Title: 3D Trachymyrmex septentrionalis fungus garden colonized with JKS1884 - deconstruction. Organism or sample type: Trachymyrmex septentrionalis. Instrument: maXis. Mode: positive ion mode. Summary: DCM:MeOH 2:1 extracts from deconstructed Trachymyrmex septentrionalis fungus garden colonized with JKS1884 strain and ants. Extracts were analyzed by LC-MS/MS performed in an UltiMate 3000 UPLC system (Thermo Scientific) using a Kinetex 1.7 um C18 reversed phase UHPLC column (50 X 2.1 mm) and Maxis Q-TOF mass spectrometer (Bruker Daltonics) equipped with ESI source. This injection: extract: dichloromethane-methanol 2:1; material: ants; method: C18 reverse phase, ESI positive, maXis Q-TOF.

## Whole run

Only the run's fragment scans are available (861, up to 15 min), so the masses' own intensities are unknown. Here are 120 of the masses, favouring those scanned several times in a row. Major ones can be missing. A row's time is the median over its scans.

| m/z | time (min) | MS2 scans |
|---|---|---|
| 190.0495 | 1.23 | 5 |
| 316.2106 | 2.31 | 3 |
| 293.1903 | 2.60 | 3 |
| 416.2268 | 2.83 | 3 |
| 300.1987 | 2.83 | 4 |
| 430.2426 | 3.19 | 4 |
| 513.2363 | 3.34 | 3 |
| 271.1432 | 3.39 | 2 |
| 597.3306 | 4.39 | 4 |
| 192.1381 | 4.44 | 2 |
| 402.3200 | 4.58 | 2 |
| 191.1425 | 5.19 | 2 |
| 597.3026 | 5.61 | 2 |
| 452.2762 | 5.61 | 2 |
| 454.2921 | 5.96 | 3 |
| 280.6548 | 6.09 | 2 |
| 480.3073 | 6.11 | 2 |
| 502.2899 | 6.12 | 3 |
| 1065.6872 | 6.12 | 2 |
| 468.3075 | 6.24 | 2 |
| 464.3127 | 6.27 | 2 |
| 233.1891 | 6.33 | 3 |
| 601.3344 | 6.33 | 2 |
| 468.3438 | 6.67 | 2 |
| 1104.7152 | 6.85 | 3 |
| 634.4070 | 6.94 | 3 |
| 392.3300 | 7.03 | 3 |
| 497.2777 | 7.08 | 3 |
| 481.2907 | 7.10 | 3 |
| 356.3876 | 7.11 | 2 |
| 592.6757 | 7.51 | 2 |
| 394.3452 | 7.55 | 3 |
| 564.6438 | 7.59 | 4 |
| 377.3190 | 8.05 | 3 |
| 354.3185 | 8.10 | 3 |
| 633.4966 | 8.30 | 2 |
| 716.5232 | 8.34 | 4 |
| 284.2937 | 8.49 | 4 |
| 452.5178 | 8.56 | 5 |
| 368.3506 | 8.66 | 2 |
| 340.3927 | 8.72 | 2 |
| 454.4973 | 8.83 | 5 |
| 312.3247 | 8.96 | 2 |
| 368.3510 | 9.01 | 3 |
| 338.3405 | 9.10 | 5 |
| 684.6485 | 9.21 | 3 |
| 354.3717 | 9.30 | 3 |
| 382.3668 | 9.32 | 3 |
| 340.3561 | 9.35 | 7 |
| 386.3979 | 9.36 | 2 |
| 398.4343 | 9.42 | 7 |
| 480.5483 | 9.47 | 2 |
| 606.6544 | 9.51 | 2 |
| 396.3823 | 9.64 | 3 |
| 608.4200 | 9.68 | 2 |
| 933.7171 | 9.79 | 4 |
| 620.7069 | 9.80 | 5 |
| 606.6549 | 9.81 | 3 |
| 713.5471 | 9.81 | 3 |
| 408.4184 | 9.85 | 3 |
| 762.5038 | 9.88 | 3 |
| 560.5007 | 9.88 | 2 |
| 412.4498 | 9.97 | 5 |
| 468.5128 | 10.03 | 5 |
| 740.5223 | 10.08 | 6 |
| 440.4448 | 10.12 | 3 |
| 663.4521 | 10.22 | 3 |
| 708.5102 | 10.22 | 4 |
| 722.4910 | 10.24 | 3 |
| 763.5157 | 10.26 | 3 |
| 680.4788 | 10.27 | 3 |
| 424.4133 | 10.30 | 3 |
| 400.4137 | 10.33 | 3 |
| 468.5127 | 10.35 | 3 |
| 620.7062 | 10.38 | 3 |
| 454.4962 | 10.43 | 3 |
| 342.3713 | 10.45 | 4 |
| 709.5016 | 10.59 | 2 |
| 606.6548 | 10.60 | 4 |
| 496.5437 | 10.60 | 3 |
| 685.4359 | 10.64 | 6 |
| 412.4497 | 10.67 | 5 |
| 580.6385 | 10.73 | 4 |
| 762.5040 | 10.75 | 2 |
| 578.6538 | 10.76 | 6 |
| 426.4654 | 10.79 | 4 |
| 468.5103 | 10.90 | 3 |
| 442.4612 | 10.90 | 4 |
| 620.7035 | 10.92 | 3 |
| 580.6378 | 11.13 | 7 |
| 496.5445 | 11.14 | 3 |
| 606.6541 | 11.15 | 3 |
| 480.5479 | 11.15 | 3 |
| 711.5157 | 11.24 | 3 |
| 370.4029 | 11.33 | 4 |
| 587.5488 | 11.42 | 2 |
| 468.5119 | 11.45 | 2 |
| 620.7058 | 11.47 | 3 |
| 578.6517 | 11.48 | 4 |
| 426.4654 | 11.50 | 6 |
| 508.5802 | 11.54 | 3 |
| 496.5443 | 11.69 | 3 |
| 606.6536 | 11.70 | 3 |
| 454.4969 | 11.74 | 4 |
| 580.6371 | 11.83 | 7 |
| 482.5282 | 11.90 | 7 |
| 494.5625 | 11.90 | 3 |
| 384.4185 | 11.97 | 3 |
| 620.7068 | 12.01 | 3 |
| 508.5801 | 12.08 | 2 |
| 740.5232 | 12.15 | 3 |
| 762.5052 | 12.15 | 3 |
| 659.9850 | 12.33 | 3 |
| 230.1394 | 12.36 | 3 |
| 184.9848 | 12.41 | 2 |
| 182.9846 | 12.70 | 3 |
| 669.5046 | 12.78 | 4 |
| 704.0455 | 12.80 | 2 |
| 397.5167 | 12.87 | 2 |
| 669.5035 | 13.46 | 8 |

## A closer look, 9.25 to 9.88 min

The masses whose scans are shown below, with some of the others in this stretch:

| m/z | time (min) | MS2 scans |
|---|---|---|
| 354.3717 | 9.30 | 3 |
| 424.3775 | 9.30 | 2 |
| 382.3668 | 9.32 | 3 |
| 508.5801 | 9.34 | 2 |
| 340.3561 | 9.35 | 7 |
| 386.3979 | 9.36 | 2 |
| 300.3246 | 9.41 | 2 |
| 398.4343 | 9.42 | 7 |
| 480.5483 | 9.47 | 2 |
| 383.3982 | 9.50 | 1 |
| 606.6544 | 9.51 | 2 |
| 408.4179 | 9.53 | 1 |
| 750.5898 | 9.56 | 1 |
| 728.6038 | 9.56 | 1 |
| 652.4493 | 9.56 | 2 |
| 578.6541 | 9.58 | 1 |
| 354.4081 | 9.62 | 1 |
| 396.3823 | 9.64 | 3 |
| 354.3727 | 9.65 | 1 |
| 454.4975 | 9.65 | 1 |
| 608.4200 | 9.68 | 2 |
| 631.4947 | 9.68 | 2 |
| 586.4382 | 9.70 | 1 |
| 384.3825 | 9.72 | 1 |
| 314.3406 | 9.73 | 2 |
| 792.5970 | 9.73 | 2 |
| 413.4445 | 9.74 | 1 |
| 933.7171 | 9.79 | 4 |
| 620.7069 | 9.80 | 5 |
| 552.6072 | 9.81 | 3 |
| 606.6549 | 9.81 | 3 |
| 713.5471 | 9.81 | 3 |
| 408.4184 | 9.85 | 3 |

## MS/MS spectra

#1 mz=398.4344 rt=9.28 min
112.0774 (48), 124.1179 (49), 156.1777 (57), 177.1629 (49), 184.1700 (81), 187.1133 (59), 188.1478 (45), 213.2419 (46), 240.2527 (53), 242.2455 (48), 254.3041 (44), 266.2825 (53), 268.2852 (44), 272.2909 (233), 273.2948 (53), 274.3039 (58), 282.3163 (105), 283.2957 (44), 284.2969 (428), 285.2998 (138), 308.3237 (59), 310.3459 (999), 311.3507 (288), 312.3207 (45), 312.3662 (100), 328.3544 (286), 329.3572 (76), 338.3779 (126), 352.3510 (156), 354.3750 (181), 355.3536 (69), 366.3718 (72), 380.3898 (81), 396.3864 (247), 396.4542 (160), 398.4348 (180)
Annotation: Tentative composition C26H56NO+.

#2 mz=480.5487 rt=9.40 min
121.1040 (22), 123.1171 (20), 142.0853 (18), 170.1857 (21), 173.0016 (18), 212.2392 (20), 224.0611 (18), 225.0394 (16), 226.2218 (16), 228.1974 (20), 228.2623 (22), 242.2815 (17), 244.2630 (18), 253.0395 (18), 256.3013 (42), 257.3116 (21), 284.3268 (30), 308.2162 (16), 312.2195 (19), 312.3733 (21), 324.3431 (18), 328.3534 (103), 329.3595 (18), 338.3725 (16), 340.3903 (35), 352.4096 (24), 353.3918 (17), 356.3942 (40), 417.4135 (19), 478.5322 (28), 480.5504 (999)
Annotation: Tentative composition C33H70N+.

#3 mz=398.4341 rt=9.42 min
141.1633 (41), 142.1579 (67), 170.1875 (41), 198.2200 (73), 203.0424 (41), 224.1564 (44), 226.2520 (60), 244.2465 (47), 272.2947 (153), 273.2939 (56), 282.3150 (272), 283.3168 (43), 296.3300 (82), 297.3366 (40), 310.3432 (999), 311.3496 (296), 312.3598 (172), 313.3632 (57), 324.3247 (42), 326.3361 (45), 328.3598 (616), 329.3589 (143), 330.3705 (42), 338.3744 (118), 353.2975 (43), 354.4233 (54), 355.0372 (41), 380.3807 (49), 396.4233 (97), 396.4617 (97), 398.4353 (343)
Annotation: Tentative composition C26H56NO+. A better scan would help confirm this.

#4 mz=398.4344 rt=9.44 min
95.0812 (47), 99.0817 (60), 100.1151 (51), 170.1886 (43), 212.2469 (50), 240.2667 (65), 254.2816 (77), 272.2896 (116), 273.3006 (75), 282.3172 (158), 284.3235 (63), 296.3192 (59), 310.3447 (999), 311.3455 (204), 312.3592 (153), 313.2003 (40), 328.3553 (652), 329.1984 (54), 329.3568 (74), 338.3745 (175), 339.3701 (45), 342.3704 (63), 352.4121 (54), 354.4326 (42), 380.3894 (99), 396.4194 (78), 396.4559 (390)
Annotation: Tentative composition C26H56NO+. A better scan would help confirm this.

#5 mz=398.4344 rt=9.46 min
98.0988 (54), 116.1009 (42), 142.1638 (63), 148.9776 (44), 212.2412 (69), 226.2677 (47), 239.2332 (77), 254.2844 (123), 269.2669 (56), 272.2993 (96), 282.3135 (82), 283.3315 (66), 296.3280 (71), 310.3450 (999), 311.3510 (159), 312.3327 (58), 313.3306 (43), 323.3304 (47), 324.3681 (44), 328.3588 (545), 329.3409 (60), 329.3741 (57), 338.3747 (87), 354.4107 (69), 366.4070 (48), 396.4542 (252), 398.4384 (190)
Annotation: Tentative composition C26H56NO+. A better scan would help confirm this.

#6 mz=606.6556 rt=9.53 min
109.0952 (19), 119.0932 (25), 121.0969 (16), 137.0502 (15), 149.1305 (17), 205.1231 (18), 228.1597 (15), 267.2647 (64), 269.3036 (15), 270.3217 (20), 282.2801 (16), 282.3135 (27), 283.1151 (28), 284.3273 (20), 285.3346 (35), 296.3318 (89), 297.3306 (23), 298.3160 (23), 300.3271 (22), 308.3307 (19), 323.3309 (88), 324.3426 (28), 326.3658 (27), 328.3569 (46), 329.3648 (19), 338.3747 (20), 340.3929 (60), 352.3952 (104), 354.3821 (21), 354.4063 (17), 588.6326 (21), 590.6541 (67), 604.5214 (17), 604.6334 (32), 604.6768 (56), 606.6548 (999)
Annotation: Fragments with one fitting formula: 121.0969 C4H13N2O2+. Candidate ion formulas, none certain: C41H84NO+ 0.26.

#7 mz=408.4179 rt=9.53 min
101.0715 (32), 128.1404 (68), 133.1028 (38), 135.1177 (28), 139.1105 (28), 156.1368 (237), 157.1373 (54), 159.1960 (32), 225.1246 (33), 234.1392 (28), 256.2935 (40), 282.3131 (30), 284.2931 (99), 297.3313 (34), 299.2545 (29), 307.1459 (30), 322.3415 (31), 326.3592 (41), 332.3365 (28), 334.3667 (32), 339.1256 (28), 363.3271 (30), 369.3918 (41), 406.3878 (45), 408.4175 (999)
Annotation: Fragments with one fitting formula: 135.1177 C10H15+, 101.0715 C4H9N2O+.

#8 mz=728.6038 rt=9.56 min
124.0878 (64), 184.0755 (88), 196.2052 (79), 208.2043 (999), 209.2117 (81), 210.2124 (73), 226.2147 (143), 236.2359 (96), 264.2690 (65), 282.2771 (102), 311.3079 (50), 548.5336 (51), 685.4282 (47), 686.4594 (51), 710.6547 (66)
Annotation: The ion is C42H82NO8+.

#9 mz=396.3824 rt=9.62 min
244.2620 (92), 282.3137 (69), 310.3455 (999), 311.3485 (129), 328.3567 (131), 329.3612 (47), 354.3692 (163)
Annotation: Tentative composition C25H50NO2+. A better scan would help confirm this.

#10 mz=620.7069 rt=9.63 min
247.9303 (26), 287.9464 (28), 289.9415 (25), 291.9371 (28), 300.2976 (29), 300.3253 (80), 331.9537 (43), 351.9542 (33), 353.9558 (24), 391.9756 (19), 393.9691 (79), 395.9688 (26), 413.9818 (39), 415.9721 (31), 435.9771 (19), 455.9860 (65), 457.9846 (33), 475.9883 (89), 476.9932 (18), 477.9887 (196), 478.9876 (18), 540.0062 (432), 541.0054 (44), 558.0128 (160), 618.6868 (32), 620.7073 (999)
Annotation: Likely inorganic or metal-containing ion.

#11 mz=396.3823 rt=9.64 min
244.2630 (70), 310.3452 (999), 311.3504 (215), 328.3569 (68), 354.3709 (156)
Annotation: Tentative composition C25H50NO2+. A better scan would help confirm this.

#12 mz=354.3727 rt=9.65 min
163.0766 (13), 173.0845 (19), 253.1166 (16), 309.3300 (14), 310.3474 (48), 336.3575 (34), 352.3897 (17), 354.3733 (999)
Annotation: Tentative composition C23H48NO+.

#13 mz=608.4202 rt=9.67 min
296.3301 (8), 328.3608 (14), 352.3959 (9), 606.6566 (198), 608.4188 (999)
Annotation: Tentative composition C36H60NNaO3P+. This ion alone may not settle the call.

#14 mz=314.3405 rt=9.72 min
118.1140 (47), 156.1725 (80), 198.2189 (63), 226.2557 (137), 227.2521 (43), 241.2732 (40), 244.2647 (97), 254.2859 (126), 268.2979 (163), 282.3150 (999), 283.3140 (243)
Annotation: Neutral losses: CH4O to 282.3150. Candidate ion formulas, none certain: C20H44NO+ 0.40.

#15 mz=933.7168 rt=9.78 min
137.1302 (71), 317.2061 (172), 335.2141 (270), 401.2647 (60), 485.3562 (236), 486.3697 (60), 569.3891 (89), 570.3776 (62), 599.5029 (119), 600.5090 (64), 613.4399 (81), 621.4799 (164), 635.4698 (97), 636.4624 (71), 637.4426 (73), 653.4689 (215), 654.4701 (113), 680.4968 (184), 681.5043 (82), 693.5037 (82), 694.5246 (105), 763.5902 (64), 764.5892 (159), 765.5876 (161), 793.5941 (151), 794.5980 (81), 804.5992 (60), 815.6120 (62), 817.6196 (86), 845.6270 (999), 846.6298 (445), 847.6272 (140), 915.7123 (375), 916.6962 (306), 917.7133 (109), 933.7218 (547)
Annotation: Neutral losses: NH3 to 916.6962, H2O to 915.7123.

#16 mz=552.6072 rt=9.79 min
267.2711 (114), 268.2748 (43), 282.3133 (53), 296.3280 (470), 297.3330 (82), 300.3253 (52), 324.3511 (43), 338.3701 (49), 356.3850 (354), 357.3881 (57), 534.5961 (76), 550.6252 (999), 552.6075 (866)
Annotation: Tentative composition C37H78NO+. Some main peaks are unassigned, so the spectrum may be mixed.

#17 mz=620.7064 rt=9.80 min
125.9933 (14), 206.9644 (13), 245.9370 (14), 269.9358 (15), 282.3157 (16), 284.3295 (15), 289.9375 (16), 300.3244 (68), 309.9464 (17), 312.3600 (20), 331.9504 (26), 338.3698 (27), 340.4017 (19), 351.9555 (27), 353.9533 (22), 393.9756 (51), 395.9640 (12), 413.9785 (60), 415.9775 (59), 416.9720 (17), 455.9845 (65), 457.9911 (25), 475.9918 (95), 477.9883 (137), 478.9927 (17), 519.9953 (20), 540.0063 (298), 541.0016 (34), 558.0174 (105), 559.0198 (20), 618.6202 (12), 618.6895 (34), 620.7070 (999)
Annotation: Likely inorganic or metal-containing ion.

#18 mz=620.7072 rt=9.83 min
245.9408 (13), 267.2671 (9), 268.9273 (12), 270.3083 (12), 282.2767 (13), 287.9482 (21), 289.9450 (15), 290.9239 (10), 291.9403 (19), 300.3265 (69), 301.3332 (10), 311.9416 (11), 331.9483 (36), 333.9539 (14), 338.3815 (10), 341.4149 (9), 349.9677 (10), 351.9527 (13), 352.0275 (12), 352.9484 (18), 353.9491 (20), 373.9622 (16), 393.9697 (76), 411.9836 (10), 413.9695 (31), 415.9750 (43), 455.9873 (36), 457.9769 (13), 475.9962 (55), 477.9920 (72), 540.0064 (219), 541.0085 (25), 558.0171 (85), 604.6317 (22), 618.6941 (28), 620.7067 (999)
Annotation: Likely inorganic or metal-containing ion.

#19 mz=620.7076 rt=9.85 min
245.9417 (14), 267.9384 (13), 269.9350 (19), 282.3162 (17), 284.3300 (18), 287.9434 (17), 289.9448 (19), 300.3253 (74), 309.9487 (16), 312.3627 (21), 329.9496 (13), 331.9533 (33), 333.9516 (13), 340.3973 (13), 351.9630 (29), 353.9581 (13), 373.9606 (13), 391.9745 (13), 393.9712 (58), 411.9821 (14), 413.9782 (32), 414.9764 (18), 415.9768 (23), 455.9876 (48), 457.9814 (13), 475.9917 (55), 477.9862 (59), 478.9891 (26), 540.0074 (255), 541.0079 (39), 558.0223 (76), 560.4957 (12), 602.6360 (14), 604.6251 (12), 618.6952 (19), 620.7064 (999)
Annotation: Likely inorganic or metal-containing ion.

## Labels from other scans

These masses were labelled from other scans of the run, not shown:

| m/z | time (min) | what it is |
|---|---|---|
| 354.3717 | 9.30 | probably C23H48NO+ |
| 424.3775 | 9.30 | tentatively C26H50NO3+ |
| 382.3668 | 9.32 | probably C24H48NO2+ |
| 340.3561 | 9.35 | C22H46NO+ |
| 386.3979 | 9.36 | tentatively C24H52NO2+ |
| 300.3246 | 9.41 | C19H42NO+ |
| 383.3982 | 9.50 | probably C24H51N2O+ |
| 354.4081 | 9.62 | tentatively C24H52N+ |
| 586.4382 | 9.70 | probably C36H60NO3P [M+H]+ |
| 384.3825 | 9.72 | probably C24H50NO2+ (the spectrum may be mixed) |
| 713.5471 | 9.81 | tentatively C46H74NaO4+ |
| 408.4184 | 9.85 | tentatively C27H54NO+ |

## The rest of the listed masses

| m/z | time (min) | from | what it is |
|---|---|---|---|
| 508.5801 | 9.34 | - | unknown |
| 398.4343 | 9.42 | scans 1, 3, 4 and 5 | tentatively C26H56NO+ |
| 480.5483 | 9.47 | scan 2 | tentatively C33H70N+ |
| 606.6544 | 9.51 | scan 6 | unknown |
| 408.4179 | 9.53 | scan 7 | unknown |
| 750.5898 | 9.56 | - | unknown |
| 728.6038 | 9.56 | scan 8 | probably C42H82NO8+ |
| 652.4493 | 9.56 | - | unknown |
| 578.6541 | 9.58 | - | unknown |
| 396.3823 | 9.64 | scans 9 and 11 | tentatively C25H50NO2+ |
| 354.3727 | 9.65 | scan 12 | tentatively C23H48NO+ |
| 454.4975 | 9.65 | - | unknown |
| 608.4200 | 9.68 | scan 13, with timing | probably [M+Na]+ of the molecule that gives 586.4382 (C36H60NO3P) |
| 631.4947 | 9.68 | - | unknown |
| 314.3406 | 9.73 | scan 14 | unknown |
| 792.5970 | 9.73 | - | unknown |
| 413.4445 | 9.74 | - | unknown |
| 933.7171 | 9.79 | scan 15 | unknown |
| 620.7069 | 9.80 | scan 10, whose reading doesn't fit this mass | unknown |
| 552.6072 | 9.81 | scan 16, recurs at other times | tentatively C37H78NO+ (the spectrum may be mixed) (perhaps background, or a peak's tail) |
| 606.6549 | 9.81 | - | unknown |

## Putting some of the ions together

- At 9.70 min, 2 masses probably come from one molecule, C36H60NO3P: 586.4382 [M+H]+ and 608.4200 [M+Na]+.